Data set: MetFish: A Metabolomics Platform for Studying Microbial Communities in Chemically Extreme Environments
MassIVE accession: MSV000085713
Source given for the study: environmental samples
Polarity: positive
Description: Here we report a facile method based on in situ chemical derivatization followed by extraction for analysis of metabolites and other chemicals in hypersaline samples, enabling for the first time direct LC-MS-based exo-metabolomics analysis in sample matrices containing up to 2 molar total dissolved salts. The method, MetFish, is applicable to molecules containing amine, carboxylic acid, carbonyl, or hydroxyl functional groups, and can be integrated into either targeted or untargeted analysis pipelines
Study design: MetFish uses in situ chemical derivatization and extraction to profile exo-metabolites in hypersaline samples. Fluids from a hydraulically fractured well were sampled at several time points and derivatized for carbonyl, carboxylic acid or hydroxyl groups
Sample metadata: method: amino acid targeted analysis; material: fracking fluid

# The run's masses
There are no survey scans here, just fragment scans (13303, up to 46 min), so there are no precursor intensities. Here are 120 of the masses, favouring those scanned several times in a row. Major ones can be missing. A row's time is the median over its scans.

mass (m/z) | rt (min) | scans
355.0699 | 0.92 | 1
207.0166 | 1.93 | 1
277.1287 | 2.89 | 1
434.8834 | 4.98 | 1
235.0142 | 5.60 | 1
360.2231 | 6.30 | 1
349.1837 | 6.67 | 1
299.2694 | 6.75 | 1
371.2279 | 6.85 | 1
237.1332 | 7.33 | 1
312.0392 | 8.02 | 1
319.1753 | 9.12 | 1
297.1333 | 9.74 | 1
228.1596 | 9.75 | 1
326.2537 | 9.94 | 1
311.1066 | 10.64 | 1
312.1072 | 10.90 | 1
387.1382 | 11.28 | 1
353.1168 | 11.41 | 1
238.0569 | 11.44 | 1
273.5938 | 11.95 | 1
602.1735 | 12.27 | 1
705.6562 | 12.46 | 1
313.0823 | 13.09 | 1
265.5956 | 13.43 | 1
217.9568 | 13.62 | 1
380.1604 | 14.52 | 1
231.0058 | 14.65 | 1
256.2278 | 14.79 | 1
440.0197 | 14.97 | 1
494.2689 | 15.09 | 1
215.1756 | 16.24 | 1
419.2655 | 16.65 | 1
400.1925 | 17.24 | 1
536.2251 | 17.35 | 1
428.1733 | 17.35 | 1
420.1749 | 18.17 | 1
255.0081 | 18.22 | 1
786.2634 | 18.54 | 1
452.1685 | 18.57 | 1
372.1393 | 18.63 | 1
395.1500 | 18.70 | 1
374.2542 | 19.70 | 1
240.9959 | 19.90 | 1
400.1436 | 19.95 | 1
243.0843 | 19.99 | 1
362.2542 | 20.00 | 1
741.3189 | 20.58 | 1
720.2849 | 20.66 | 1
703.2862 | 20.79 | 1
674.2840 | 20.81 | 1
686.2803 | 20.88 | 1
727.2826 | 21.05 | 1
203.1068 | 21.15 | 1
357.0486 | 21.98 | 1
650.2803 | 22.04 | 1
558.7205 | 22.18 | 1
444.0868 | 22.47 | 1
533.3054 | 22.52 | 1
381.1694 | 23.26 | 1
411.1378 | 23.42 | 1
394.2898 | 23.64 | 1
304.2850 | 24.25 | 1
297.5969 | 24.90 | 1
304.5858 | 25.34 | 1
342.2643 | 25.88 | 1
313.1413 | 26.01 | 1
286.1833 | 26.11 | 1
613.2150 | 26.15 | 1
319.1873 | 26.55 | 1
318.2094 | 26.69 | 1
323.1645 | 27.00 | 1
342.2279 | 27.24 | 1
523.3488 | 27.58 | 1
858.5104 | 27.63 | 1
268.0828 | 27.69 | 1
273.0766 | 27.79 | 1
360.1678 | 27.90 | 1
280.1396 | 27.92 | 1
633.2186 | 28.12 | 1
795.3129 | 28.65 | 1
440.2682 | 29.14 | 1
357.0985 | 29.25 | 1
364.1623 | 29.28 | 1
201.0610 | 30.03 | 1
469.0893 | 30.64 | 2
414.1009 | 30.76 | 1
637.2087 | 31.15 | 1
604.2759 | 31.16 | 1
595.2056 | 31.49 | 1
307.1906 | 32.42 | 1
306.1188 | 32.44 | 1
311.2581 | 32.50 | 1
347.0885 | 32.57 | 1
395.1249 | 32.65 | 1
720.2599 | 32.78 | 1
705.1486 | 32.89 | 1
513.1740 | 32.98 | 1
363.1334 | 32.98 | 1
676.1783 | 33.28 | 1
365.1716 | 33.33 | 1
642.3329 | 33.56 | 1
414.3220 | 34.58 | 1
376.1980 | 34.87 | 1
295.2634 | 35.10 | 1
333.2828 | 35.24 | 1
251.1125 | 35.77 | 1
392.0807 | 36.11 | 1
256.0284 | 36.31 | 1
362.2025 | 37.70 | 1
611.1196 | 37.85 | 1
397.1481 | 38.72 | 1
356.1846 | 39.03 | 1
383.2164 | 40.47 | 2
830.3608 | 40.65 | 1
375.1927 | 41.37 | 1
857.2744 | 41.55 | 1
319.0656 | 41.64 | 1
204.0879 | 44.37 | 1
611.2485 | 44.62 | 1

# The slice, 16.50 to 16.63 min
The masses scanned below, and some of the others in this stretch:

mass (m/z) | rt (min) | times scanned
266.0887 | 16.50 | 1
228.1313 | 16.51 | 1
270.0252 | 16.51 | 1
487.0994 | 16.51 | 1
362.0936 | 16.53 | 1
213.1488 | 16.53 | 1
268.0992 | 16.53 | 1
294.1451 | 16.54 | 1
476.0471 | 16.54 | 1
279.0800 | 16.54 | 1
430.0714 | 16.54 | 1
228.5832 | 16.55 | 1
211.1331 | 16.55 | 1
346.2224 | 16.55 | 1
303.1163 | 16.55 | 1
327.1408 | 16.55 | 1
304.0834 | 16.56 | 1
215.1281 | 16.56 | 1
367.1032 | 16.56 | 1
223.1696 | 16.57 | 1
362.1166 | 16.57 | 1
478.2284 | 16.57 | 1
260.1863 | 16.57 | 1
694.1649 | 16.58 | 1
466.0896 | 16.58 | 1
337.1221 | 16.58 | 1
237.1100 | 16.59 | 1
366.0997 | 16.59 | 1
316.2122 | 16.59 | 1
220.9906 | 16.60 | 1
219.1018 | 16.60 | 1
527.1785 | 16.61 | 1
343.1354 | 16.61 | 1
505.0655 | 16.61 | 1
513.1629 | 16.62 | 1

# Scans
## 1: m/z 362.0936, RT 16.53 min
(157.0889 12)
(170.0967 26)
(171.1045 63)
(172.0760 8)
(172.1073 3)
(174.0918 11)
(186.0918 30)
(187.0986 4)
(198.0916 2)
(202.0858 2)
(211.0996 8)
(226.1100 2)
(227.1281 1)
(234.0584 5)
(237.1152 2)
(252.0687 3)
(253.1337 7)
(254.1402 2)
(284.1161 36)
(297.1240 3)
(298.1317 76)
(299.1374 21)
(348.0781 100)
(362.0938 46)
Ion formula probably C15H16N5O4S+. Estimated probability 0.55.
Assigned peaks:
  m/z 362.0938 C15H16N5O4S+ (precursor)
  m/z 348.0781 C14H14N5O4S+ (CH2 lost)
  m/z 298.1317 C15H16N5O2+ (O2S lost)
  m/z 284.1161 C14H14N5O2+ (CH2O2S lost)
  m/z 211.0996 C12H11N4+
  m/z 187.0986 C10H11N4+
  m/z 186.0918 C12H12NO+
  m/z 172.0760 C11H10NO+
  m/z 157.0889 C11H11N+•
Possible structures for C15H15N5O4S [M+H]+ (probability):
  CN(C)c1cccc2c(S(=O)(=O)Nc3n[nH]c(C(=O)O)n3)cccc12 (in silico) 0.10
  something else 0.90

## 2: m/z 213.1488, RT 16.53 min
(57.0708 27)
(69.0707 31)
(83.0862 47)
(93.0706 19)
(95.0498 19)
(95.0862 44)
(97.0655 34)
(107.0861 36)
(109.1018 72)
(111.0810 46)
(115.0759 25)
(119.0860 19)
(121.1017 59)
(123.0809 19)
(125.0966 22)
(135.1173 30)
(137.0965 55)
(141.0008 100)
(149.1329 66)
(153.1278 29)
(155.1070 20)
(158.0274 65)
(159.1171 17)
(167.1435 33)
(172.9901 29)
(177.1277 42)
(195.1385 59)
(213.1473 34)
Ion C12H21O3+, likely [M+H]+ of C12H20O3; structure open. Estimated probability 0.92.
Assigned peaks:
  m/z 213.1473 C12H21O3+ (precursor)
  m/z 195.1385 C12H19O2+ (H2O lost)
  m/z 177.1277 C12H17O+ (2 H2O lost)
  m/z 167.1435 C11H19O+ (CH2O2 lost)
  m/z 159.1171 C12H15+ (3 H2O lost)
  m/z 155.1070 C9H15O2+ (C3H6O lost)
  m/z 153.1278 C10H17O+ (C2H4O2 lost)
  m/z 149.1329 C11H17+ (CH2O2 + H2O lost)
  m/z 137.0965 C9H13O+ (C3H8O2 lost)
  m/z 135.1173 C10H15+ (C2H6O3 lost)
  m/z 125.0966 C8H13O+ (C4H8O2 lost)
  m/z 123.0809 C8H11O+ (C4H10O2 lost)
  m/z 121.1017 C9H13+ (C3H8O3 lost)
  m/z 119.0860 C9H11+
  m/z 115.0759 C6H11O2+ (C6H10O lost)
  m/z 111.0810 C7H11O+
  m/z 109.1018 C8H13+
  m/z 107.0861 C8H11+
  m/z 97.0655 C6H9O+
  m/z 95.0862 C7H11+
  m/z 95.0498 C6H7O+
  m/z 93.0706 C7H9+
  m/z 83.0862 C6H11+
  m/z 69.0707 C5H9+
  m/z 57.0708 C4H9+

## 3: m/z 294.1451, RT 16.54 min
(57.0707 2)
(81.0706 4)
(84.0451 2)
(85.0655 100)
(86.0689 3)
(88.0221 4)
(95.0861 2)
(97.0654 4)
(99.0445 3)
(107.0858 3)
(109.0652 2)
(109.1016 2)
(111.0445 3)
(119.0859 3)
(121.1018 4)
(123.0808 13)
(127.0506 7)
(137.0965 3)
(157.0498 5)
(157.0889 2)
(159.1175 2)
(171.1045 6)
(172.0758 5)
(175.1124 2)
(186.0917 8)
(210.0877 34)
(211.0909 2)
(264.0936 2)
Ion formula probably C14H20N3O4+. Estimated probability 0.62.
Assigned peaks:
  m/z 210.0877 C9H12N3O3+ (C5H8O lost)
  m/z 186.0917 C12H12NO+
  m/z 172.0758 C11H10NO+
  m/z 157.0498 C7H9O4+
  m/z 127.0506 C5H7N2O2+
  m/z 123.0808 C8H11O+
  m/z 85.0655 C5H9O+
  m/z 81.0706 C6H9+

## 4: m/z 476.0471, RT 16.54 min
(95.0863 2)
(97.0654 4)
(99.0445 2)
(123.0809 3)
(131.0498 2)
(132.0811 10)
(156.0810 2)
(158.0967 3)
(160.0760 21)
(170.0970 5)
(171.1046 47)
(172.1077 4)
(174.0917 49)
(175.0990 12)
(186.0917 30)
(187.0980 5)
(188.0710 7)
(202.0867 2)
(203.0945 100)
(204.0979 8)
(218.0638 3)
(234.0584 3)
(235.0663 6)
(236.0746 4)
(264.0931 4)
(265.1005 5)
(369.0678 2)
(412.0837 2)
Small ions: 132.0811 C9H10N+.

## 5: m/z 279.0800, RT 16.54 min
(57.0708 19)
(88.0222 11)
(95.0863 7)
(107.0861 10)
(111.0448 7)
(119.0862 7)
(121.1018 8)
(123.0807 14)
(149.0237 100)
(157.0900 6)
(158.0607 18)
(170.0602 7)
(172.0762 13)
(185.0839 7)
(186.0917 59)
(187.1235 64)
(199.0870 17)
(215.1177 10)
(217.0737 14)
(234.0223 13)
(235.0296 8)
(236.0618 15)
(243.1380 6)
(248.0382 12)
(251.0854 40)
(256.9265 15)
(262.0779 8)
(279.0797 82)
Ion formula probably C13H15N2O3S+. Estimated probability 0.54.
Assigned peaks:
  m/z 279.0797 C13H15N2O3S+ (precursor)
  m/z 251.0854 C12H15N2O2S+ (CO lost)
  m/z 248.0382 C12H10NO3S+ (CH5N lost)
  m/z 236.0618 C11H12N2O2S+•
  m/z 234.0223 C11H8NO3S+ (C2H7N lost)
  m/z 217.0737 C12H11NO3+•
  m/z 199.0870 C12H11N2O+ (CH4O2S lost)
  m/z 187.1235 C12H15N2+ (CO3S lost)
  m/z 186.0917 C12H12NO+ (CH3NO2S lost)
  m/z 172.0762 C11H10NO+
  m/z 170.0602 C11H8NO+
  m/z 158.0607 C10H8NO+
  m/z 149.0237 C8H5O3+
  m/z 123.0807 C8H11O+
  m/z 121.1018 C9H13+
  m/z 119.0862 C9H11+
  m/z 111.0448 C6H7O2+
  m/z 107.0861 C8H11+
  m/z 95.0863 C7H11+
  m/z 88.0222 C3H6NS+
  m/z 57.0708 C4H9+

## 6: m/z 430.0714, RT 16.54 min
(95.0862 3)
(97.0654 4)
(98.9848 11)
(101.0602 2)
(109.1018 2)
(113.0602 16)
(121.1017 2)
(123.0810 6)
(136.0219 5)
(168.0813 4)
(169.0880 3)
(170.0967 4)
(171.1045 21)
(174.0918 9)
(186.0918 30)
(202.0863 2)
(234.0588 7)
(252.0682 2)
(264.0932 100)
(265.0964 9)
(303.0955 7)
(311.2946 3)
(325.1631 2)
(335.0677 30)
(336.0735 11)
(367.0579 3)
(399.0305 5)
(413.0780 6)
Small ions: 123.0810 C8H11O+, 113.0602 C6H9O2+.

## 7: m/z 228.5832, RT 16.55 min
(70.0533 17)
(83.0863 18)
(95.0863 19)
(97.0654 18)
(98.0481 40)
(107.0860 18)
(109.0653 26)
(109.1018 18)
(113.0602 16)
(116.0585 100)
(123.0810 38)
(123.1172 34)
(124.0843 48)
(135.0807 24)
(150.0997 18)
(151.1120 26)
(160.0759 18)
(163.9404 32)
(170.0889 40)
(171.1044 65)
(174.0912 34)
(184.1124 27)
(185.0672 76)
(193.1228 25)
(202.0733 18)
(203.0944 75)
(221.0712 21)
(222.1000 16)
No confident match or formula.

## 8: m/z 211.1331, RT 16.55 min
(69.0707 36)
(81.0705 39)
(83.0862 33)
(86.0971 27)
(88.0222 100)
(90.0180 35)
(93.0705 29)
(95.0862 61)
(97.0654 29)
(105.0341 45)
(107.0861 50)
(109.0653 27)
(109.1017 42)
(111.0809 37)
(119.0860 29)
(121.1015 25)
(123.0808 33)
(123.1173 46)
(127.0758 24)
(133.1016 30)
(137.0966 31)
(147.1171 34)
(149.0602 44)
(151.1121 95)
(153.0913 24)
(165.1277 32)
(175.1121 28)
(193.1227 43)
Mass differences fit H2O to 193.1227, CH2O2 to 165.1277, C2H4O2 to 151.1121, CH2O2 + H2O to 147.1171. Small ions: 147.1171 C11H15+, 137.0966 C9H13O+, 133.1016 C10H13+, 127.0758 C7H11O2+, 123.1173 C9H15+, 123.0808 C8H11O+, 121.1015 C9H13+, 119.0860 C9H11+, 111.0809 C7H11O+, 109.1017 C8H13+, 109.0653 C7H9O+, 107.0861 C8H11+, 97.0654 C6H9O+, 95.0862 C7H11+, 93.0705 C7H9+, 86.0971 C5H12N+, 83.0862 C6H11+, 81.0705 C6H9+, 69.0707 C5H9+.

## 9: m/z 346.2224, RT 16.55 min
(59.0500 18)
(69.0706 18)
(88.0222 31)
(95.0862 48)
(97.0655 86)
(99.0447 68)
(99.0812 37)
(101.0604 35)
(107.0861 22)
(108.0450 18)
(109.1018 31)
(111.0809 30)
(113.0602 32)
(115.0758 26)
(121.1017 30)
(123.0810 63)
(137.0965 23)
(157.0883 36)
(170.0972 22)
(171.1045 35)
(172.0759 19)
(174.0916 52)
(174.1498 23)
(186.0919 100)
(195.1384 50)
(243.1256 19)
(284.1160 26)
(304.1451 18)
Ion formula probably C17H32NO6+. Estimated probability 0.51.
Assigned peaks:
  m/z 195.1384 C12H19O2+
  m/z 186.0919 C12H12NO+
  m/z 174.1498 C9H20NO2+
  m/z 172.0759 C11H10NO+
  m/z 137.0965 C9H13O+
  m/z 123.0810 C8H11O+
  m/z 121.1017 C9H13+
  m/z 115.0758 C6H11O2+
  m/z 113.0602 C6H9O2+
  m/z 111.0809 C7H11O+
  m/z 109.1018 C8H13+
  m/z 107.0861 C8H11+
  m/z 101.0604 C5H9O2+
  m/z 99.0812 C6H11O+
  m/z 99.0447 C5H7O2+
  m/z 97.0655 C6H9O+
  m/z 95.0862 C7H11+
  m/z 69.0706 C5H9+
  m/z 59.0500 C3H7O+

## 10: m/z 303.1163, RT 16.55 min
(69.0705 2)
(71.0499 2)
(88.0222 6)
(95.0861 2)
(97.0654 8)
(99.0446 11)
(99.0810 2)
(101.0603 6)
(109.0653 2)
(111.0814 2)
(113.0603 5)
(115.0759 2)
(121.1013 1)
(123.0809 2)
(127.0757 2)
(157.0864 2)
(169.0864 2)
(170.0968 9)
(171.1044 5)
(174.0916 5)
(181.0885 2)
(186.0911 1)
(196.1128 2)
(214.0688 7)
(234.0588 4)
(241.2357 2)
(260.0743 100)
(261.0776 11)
Candidate ion formulas, none certain: C16H19N2O2S+ 0.64. The first would be C16H18N2O2S as [M+H]+. Assuming C16H19N2O2S+: fragment formulas: 260.0743 C14H14NO2S+, 234.0588 C12H12NO2S+, 214.0688 C13H12NS+, 113.0603 C6H9O2+, 101.0603 C5H9O2+, 99.0446 C5H7O2+, 97.0654 C6H9O+, 88.0222 C3H6NS+.

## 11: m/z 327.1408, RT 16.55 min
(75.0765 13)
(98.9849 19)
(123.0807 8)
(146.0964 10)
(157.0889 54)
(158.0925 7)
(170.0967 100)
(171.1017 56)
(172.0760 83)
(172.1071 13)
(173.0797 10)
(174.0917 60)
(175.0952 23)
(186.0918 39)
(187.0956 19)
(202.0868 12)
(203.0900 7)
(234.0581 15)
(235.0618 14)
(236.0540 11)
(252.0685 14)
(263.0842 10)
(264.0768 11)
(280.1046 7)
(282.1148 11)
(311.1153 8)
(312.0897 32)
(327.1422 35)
No confident match or formula.

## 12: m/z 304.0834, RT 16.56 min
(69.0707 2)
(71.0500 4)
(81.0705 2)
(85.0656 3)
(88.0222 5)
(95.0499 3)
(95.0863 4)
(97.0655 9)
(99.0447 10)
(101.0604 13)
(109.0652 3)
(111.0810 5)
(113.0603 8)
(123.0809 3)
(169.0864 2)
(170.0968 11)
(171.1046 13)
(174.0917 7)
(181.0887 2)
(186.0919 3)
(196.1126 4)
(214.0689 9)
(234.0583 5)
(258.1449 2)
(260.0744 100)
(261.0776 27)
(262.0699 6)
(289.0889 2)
Small ions: 113.0603 C6H9O2+, 101.0604 C5H9O2+, 99.0447 C5H7O2+, 97.0655 C6H9O+.

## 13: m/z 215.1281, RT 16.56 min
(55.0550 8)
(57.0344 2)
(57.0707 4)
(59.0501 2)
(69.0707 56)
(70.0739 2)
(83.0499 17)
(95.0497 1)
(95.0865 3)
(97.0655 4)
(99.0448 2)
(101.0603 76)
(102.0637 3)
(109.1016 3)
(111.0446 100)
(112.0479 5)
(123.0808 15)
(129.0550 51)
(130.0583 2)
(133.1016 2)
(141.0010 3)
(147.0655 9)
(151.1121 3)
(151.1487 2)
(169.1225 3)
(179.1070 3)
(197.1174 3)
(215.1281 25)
Composition C11H19O4+; not identified further. Estimated probability 1.00.
Assigned peaks:
  m/z 215.1281 C11H19O4+ (precursor)
  m/z 147.0655 C6H11O4+ (C5H8 lost)
  m/z 129.0550 C6H9O3+ (C5H10O lost)
  m/z 123.0808 C8H11O+ (C3H8O3 lost)
  m/z 111.0446 C6H7O2+
  m/z 101.0603 C5H9O2+
  m/z 97.0655 C6H9O+
  m/z 83.0499 C5H7O+
  m/z 69.0707 C5H9+
  m/z 55.0550 C4H7+

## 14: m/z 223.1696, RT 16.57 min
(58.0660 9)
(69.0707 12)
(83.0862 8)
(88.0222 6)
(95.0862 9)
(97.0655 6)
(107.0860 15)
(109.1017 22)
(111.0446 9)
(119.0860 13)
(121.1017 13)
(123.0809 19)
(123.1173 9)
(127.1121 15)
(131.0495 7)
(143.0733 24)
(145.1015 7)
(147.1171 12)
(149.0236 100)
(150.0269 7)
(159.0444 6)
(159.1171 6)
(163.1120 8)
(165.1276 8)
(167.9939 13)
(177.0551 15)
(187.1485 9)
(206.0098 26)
Composition C14H23O2+; not identified further. Much of the strong signal is not assigned to this ion.

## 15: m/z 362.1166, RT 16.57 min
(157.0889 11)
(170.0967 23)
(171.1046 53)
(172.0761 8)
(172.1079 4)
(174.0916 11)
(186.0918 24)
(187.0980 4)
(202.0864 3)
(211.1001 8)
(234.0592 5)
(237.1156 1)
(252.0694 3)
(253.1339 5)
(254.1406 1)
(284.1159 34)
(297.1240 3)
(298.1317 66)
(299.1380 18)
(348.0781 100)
Ion C17H20N3O4S+, likely [M+H]+ of C17H19N3O4S; structure open. Estimated probability 0.96. Class: Naphthalenes.
Assigned peaks:
  m/z 298.1317 C17H18N2O3+•
  m/z 284.1159 C16H16N2O3+•
  m/z 253.1339 C16H17N2O+
  m/z 234.0592 C12H12NO2S+
  m/z 186.0918 C12H12NO+
  m/z 172.0761 C11H10NO+
  m/z 157.0889 C11H11N+•

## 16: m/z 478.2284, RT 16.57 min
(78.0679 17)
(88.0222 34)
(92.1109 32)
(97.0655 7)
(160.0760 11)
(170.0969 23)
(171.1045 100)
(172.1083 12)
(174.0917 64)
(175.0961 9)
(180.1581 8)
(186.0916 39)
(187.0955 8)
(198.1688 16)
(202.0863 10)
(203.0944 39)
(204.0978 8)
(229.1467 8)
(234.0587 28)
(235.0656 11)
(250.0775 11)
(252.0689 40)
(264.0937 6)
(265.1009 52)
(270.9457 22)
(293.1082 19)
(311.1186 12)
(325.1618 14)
Small ions: 97.0655 C6H9O+.

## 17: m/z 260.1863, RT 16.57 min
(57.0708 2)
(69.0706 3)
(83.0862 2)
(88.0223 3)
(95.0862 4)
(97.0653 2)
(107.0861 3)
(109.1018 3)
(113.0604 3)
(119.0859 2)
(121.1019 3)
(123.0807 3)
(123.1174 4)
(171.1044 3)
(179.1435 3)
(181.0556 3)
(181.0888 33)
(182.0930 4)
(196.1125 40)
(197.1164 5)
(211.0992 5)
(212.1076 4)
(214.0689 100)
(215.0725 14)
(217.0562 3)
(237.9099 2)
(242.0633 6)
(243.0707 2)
Ion formula probably C13H26NO4+. This spectrum alone may not be enough to confirm it.

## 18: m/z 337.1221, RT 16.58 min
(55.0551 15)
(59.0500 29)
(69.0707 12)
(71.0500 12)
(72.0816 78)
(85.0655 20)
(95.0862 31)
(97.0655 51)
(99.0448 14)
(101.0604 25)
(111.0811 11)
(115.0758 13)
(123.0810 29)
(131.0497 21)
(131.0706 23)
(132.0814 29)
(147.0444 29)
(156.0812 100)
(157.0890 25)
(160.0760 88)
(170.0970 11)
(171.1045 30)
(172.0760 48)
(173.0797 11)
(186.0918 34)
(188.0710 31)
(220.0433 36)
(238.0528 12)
Ion formula probably C16H21N2O4S+. Estimated probability 0.57.
Assigned peaks:
  m/z 220.0433 C11H10NO2S+
  m/z 188.0710 C11H10NO2+
  m/z 186.0918 C12H12NO+
  m/z 172.0760 C11H10NO+
  m/z 160.0760 C10H10NO+
  m/z 157.0890 C11H11N+•
  m/z 156.0812 C11H10N+
  m/z 147.0444 C9H7O2+
  m/z 132.0814 C9H10N+
  m/z 131.0706 C6H11O3+
  m/z 131.0497 C9H7O+
  m/z 123.0810 C8H11O+
  m/z 115.0758 C6H11O2+
  m/z 111.0811 C7H11O+
  m/z 101.0604 C5H9O2+
  m/z 99.0448 C5H7O2+
  m/z 97.0655 C6H9O+
  m/z 95.0862 C7H11+
  m/z 85.0655 C5H9O+
  m/z 72.0816 C4H10N+
  m/z 71.0500 C4H7O+
  m/z 69.0707 C5H9+
  m/z 59.0500 C3H7O+
  m/z 55.0551 C4H7+
Possible structures for C16H20N2O4S [M+H]+ (probability):
  CCC(NS(=O)(=O)c1cccc2c(N(C)C)cccc12)C(=O)O 0.38
  CN(C)c1cccc2c(S(=O)(=O)NCCCC(=O)O)cccc12 0.04
  CC(=O)OCCNS(=O)(=O)c1cccc2c(N(C)C)cccc12 0.03
  something else 0.55

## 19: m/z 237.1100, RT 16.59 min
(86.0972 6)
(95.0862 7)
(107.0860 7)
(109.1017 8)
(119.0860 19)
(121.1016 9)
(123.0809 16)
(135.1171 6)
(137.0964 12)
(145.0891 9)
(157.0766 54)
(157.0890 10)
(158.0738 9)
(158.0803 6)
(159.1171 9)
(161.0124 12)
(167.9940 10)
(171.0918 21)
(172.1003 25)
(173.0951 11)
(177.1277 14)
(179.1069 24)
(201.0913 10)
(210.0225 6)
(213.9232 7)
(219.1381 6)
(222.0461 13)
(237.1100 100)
Mass differences fit CH2O2 + H2O to 173.0951. Small ions: 157.0766 C10H9N2+, 135.1171 C10H15+, 123.0809 C8H11O+, 121.1016 C9H13+, 109.1017 C8H13+, 107.0860 C8H11+, 95.0862 C7H11+, 86.0972 C5H12N+.

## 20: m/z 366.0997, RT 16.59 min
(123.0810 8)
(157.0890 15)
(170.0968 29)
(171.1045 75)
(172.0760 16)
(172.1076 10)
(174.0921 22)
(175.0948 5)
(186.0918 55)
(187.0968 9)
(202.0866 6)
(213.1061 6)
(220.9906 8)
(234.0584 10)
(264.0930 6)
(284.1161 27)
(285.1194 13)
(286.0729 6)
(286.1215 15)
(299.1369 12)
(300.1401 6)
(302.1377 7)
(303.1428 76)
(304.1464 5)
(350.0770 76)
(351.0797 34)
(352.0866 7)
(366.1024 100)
Likely metal adduct ion. Estimated probability 0.52.

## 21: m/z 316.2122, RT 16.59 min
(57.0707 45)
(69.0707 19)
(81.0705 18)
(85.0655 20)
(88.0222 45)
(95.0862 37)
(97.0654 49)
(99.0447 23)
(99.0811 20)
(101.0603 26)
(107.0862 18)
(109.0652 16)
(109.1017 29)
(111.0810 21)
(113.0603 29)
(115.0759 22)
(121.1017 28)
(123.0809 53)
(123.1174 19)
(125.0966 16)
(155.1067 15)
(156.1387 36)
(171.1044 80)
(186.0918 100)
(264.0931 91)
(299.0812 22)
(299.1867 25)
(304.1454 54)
Ion formula probably C16H30NO5+. Estimated probability 0.59.
Assigned peaks:
  m/z 299.1867 C16H27O5+ (NH3 lost)
  m/z 156.1387 C9H18NO+
  m/z 155.1067 C9H15O2+
  m/z 125.0966 C8H13O+
  m/z 123.1174 C9H15+
  m/z 123.0809 C8H11O+
  m/z 121.1017 C9H13+
  m/z 115.0759 C6H11O2+
  m/z 113.0603 C6H9O2+
  m/z 111.0810 C7H11O+
  m/z 109.1017 C8H13+
  m/z 109.0652 C7H9O+
  m/z 107.0862 C8H11+
  m/z 101.0603 C5H9O2+
  m/z 99.0811 C6H11O+
  m/z 99.0447 C5H7O2+
  m/z 97.0654 C6H9O+
  m/z 95.0862 C7H11+
  m/z 85.0655 C5H9O+
  m/z 81.0705 C6H9+
  m/z 69.0707 C5H9+
  m/z 57.0707 C4H9+

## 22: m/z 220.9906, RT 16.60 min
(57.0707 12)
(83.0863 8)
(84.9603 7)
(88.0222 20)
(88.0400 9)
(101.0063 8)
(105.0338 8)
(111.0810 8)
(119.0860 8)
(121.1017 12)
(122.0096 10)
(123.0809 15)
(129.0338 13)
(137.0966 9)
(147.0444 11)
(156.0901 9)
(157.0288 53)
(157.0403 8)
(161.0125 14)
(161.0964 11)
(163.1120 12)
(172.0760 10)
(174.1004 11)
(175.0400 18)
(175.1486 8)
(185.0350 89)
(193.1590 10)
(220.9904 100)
Unassigned.

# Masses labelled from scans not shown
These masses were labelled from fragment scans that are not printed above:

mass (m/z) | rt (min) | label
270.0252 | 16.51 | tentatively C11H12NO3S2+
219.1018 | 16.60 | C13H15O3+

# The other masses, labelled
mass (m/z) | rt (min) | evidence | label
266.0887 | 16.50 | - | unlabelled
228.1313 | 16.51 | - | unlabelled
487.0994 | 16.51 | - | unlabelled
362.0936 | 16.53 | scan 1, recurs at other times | tentatively C15H16N5O4S+ (perhaps background, or a peak's tail)
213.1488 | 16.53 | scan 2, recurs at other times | probably C12H20O3 [M+H]+ (perhaps background, or a peak's tail)
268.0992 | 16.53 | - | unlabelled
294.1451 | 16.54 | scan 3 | tentatively C14H20N3O4+
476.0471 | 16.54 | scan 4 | unlabelled
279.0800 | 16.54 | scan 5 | tentatively C13H15N2O3S+
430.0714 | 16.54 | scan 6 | unlabelled
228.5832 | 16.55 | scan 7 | unlabelled
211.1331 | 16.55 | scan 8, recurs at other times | unlabelled (perhaps background, or a peak's tail)
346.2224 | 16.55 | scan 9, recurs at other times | tentatively C17H32NO6+ (perhaps background, or a peak's tail)
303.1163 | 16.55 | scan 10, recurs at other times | unlabelled (perhaps background, or a peak's tail)
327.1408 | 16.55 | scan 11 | unlabelled
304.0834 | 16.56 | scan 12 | unlabelled
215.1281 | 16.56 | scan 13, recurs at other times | C11H19O4+ (perhaps background, or a peak's tail)
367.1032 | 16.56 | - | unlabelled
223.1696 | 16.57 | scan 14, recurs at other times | probably C14H23O2+ (the spectrum may be mixed) (perhaps background, or a peak's tail)
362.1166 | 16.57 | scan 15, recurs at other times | probably C17H19N3O4S [M+H]+ (perhaps background, or a peak's tail)
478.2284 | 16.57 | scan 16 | unlabelled
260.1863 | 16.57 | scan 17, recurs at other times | tentatively C13H26NO4+ (perhaps background, or a peak's tail)
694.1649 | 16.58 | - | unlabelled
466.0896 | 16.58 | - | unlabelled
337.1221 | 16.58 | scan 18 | tentatively C16H21N2O4S+
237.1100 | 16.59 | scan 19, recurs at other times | unlabelled (perhaps background, or a peak's tail)
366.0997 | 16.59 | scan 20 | probably a metal adduct ion
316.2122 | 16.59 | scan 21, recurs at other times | tentatively C16H30NO5+ (perhaps background, or a peak's tail)
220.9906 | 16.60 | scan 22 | unlabelled
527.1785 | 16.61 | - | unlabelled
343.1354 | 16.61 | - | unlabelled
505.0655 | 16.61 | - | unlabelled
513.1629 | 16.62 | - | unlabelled